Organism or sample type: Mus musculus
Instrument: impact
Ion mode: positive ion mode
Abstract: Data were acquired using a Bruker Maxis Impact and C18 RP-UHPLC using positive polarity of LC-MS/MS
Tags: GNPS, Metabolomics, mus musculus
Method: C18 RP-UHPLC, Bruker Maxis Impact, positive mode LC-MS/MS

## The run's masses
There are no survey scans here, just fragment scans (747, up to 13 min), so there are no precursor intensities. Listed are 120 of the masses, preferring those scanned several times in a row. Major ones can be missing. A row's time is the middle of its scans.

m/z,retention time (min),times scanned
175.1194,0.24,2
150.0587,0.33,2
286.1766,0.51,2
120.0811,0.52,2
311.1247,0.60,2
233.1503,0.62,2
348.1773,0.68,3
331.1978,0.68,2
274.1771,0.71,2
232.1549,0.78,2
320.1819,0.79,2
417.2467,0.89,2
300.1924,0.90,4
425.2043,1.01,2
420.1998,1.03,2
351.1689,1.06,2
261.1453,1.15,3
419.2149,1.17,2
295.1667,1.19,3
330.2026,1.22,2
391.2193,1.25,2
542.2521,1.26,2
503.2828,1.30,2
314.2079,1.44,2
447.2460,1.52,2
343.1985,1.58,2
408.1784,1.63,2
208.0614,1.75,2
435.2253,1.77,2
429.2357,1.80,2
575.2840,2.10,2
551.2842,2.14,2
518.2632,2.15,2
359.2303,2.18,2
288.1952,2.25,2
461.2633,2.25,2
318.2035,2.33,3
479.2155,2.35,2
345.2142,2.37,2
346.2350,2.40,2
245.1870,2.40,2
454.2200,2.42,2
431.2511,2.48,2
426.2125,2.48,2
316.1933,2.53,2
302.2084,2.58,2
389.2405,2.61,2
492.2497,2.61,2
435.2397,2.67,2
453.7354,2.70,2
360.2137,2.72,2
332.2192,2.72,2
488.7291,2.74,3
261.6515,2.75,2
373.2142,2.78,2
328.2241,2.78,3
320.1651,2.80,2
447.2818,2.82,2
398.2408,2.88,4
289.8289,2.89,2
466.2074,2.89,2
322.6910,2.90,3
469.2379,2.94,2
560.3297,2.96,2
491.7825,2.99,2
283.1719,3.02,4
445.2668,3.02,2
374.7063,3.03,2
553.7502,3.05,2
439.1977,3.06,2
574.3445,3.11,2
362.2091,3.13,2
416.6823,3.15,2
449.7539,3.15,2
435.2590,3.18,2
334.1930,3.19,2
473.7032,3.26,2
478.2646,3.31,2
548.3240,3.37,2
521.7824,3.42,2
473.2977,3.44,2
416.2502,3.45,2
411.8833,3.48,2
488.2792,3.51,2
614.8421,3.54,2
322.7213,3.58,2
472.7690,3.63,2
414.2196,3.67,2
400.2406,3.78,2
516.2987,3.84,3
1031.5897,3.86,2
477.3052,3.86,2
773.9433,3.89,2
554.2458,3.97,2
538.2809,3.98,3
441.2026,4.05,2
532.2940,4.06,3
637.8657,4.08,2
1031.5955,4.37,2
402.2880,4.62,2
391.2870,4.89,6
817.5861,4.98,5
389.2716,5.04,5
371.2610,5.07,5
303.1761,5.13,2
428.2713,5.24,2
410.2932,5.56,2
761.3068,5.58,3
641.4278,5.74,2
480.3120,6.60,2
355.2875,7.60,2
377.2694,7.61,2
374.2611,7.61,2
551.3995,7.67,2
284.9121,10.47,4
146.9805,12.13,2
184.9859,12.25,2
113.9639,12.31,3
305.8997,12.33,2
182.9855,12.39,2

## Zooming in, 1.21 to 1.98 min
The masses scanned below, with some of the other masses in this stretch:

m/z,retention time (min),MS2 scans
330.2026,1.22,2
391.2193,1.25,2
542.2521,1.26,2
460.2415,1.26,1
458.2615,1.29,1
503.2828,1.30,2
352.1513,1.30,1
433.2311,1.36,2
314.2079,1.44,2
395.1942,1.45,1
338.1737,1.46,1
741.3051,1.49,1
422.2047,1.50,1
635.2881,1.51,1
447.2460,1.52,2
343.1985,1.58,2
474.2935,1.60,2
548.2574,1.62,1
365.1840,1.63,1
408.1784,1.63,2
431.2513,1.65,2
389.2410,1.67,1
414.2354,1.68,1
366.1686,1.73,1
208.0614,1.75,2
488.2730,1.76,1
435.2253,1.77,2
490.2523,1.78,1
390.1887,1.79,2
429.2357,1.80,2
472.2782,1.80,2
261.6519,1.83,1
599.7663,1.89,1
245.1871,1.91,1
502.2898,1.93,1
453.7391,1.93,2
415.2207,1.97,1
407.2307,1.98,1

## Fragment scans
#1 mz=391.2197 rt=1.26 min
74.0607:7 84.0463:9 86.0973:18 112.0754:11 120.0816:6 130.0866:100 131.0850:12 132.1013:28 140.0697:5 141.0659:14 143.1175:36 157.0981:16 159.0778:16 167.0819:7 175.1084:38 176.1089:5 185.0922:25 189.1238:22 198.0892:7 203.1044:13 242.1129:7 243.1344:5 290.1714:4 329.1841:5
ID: Tentative composition C16H31N4O7+.
Possible structures for C16H30N4O7 [M+H]+ (probability): CC(C)CC(NC(=O)CNC(=O)C(NC(=O)C(N)C(C)O)C(C)O)C(=O)O (in silico) (8%); CCC(C)C(NC(=O)CNC(=O)C(NC(=O)C(N)C(C)O)C(C)O)C(=O)O (in silico) (5%); none of these (87%)

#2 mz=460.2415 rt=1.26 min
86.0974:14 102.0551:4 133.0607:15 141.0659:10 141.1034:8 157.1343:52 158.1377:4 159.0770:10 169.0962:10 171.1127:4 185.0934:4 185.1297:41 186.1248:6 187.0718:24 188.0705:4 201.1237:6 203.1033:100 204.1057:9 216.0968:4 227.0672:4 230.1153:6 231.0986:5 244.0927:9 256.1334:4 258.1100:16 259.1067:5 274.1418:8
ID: C19H34N5O8+; most likely C19H33N5O8 as [M+H]+. No structure assigned. A better scan would help confirm this.

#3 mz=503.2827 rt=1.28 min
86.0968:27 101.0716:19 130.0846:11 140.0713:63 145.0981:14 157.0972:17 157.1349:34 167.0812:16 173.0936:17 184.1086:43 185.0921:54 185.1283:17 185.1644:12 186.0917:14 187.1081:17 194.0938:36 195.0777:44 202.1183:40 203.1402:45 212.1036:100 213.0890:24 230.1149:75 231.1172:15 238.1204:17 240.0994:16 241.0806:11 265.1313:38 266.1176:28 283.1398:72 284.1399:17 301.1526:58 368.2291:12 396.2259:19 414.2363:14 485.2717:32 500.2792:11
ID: Neutral losses: H2O to 485.2717. C21H39N6O8+; most likely C21H38N6O8 as [M+H]+. No structure assigned. Class: Carboxylic acids and derivatives.
Possible structures for C21H38N6O8 [M+H]+ (probability): CC(C)CC(NC(=O)C(C)NC(=O)C(NC(=O)C(N)CCC(N)=O)C(C)O)C(=O)NC(C)C(=O)O (in silico) (13%); none of these (87%)

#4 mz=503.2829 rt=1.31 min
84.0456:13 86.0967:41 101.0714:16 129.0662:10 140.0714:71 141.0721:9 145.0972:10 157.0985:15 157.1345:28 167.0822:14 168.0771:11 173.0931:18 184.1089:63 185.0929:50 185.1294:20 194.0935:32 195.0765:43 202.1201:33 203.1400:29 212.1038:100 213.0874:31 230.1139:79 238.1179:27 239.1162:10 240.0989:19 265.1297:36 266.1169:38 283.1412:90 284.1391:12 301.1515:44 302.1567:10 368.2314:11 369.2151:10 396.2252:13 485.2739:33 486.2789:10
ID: Neutral losses: H2O to 485.2739. C21H39N6O8+; most likely C21H38N6O8 as [M+H]+. No structure assigned. Class: Carboxylic acids and derivatives.
Possible structures for C21H38N6O8 [M+H]+ (probability): CC(C)CC(NC(=O)C(C)NC(=O)C(NC(=O)C(N)CCC(N)=O)C(C)O)C(=O)NC(C)C(=O)O (in silico) (13%); none of these (87%)

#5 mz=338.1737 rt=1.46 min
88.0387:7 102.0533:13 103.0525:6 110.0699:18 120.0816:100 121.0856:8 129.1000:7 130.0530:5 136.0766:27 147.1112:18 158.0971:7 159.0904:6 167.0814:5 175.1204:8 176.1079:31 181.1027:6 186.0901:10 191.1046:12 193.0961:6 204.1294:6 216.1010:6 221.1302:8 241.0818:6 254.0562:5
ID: [M+H]+ of C16H23N3O5; a weak lead is Phe-Thr-Ala, CC(NC(=O)C(NC(=O)C(N)Cc1ccccc1)C(C)O)C(=O)O or something close to it.
Possible structures for C16H23N3O5 [M+H]+ (probability): Phe-Thr-Ala, CC(NC(=O)C(NC(=O)C(N)Cc1ccccc1)C(C)O)C(=O)O (36%); none of these (64%)

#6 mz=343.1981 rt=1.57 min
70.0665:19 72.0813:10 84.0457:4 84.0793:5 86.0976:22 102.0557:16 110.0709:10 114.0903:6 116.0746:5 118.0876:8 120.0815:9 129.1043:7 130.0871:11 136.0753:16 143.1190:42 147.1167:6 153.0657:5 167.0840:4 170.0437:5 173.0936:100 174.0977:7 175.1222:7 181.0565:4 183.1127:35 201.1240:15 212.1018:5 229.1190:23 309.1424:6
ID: C15H27N4O5+; most likely C15H26N4O5 as [M+H]+. No structure assigned. A better scan would help confirm this.

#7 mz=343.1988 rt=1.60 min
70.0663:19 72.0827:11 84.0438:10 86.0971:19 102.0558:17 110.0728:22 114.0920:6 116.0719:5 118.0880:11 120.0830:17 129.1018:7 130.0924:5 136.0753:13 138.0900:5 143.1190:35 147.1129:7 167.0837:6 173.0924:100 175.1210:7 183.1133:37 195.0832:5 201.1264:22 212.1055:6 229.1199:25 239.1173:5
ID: C15H27N4O5+; most likely C15H26N4O5 as [M+H]+. No structure assigned. A better scan would help confirm this.

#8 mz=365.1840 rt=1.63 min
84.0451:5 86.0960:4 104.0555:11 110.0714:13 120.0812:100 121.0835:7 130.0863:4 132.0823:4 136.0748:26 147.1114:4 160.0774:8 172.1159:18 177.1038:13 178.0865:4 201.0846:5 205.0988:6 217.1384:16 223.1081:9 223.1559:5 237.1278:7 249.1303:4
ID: Tentative composition C17H25N4O5+.

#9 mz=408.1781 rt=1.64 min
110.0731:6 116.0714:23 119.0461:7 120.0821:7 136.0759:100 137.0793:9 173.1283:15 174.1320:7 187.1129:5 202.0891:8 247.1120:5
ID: C19H26N3O7+; most likely C19H25N3O7 as [M+H]+. No structure assigned. Class: Carboxylic acids and derivatives.
Possible structures for C19H25N3O7 [M+H]+ (probability): NC(CCC(=O)NC(Cc1ccc(O)cc1)C(=O)N1CCCC1C(=O)O)C(=O)O (in silico) (13%); Tyr-Glu-Pro, NC(Cc1ccc(O)cc1)C(=O)NC(CCC(=O)O)C(=O)N1CCCC1C(=O)O (4%); none of these (83%)

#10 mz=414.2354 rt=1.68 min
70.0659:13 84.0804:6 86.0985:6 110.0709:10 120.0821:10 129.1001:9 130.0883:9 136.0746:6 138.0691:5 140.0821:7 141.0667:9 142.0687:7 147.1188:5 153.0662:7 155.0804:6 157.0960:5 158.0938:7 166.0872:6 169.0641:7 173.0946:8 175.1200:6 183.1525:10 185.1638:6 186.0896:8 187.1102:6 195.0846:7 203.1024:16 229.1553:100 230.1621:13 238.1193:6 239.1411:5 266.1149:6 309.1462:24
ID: Fragments with one fitting formula: 130.0883 C6H12NO2+, 84.0804 C5H10N+, 70.0659 C4H8N+.

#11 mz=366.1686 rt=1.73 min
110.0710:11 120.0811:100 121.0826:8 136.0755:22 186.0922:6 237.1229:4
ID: Tentative composition C17H24N3O6+.

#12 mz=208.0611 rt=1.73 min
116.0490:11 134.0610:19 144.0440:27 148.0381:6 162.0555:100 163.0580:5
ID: Neutral losses: CH2O2 to 162.0555, CH2O2 + H2O to 144.0440, C2H2O3 to 134.0610. Formula candidates: C10H10NO4+ 0.97. Top candidate: [M+H]+ of C10H9NO4.

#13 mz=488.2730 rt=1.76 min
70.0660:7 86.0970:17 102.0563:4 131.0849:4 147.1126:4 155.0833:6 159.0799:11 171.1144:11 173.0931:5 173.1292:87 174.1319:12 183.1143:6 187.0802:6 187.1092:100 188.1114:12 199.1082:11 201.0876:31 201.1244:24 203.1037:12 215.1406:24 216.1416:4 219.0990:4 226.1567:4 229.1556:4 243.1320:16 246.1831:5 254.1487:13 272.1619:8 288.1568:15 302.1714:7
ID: C21H38N5O8+; most likely C21H37N5O8 as [M+H]+. No structure assigned. Class: Polypeptides.

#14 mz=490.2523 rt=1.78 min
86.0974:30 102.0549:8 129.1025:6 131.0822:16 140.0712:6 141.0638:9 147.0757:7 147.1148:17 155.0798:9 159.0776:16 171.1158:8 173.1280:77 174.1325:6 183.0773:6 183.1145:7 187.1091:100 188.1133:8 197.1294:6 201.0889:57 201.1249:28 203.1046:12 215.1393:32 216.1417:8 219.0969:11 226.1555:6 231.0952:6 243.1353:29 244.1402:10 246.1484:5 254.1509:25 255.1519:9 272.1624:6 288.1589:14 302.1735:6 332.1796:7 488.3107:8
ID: Fragments with one fitting formula: 102.0549 C4H8NO2+, 86.0974 C5H12N+. Commonly read as 86.0974 (leucine or isoleucine immonium), though other structures fit.

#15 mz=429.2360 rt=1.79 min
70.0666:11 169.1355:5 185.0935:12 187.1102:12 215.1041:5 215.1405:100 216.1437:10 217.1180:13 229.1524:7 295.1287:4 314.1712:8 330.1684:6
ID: C19H33N4O7+; most likely C19H32N4O7 as [M+H]+. No structure assigned. Class: Polypeptides.
Possible structures for C19H32N4O7 [M+H]+ (probability): CC(C)C(N)C(=O)NC(CC(=O)O)C(=O)N1CCCC1C(=O)NC(C(=O)O)C(C)C (in silico) (16%); none of these (84%)

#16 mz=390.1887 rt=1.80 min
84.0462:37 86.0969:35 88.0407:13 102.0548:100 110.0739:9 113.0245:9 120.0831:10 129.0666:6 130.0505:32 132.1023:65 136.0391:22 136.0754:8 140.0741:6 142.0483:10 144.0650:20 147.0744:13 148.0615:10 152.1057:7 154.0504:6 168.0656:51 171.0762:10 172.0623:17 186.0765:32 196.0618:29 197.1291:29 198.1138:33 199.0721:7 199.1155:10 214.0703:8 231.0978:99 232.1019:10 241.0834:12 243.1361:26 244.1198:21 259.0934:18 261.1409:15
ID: C16H28N3O8+; most likely C16H27N3O8 as [M+H]+. No structure assigned.

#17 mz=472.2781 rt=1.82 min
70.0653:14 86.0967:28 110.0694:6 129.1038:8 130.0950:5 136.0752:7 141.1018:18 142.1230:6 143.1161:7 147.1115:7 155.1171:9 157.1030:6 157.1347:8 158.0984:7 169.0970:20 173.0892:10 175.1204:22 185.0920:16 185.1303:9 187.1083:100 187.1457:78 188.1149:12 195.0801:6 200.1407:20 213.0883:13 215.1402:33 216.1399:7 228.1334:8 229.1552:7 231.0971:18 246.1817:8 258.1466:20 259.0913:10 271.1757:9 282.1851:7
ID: C21H38N5O7+; most likely C21H37N5O7 as [M+H]+. No structure assigned. Class: Polypeptides. A better scan would help confirm this.
Possible structures for C21H37N5O7 [M+H]+ (probability): CC(C)CC(NC(=O)C(N)C(C)O)C(=O)NC(C)C(=O)N1CCCC1C(=O)NC(C)C(=O)O (in silico) (14%); none of these (86%)

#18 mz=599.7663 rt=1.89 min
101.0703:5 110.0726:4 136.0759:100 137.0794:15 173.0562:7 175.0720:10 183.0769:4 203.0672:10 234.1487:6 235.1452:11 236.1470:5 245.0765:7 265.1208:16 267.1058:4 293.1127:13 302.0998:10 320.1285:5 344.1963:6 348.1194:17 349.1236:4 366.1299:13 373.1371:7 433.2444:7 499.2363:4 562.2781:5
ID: Fragments with one fitting formula: 173.0562 C6H9N2O4+, 101.0703 C4H9N2O+.

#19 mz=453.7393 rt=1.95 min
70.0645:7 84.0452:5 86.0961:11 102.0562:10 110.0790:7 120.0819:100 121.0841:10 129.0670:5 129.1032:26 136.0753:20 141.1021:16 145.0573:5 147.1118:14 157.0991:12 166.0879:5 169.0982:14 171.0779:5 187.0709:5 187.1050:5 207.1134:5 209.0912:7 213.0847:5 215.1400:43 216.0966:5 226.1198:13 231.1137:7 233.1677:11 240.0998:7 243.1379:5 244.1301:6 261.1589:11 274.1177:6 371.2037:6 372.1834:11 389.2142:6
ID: Fragments with one fitting formula: 102.0562 C4H8NO2+, 86.0961 C5H12N+, 70.0645 C4H8N+.

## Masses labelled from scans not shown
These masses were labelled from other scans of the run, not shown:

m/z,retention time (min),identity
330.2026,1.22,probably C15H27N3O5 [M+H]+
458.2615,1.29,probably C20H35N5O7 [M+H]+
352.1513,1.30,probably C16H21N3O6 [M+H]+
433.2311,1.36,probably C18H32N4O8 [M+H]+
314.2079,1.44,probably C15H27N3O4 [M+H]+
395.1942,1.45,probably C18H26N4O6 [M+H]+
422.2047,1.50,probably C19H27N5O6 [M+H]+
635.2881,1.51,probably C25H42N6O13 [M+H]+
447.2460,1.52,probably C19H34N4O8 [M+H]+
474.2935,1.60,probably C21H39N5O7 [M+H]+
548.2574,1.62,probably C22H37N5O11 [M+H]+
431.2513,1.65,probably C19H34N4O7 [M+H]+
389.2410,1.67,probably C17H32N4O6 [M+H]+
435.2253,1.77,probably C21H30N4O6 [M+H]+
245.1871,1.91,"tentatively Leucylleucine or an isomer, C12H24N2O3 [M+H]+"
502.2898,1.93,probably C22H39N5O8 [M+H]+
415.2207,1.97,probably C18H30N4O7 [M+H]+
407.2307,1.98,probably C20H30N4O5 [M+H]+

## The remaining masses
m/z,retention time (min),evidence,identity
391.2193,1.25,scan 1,tentatively C16H31N4O7+
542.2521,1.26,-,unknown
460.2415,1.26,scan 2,probably C19H33N5O8 [M+H]+
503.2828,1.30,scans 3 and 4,probably C21H38N6O8 [M+H]+
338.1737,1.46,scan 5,"tentatively Phe-Thr-Ala or an isomer, C16H23N3O5 [M+H]+"
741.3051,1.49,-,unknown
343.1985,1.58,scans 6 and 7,probably C15H26N4O5 [M+H]+
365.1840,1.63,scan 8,tentatively C17H25N4O5+
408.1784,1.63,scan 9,probably C19H25N3O7 [M+H]+
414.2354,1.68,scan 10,unknown
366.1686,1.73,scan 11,tentatively C17H24N3O6+
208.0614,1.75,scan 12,unknown
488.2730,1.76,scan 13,probably C21H37N5O8 [M+H]+
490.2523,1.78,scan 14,unknown
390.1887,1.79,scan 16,probably C16H27N3O8 [M+H]+
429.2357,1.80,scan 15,probably C19H32N4O7 [M+H]+
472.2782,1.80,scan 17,probably C21H37N5O7 [M+H]+
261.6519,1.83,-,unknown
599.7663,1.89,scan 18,unknown
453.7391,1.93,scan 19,unknown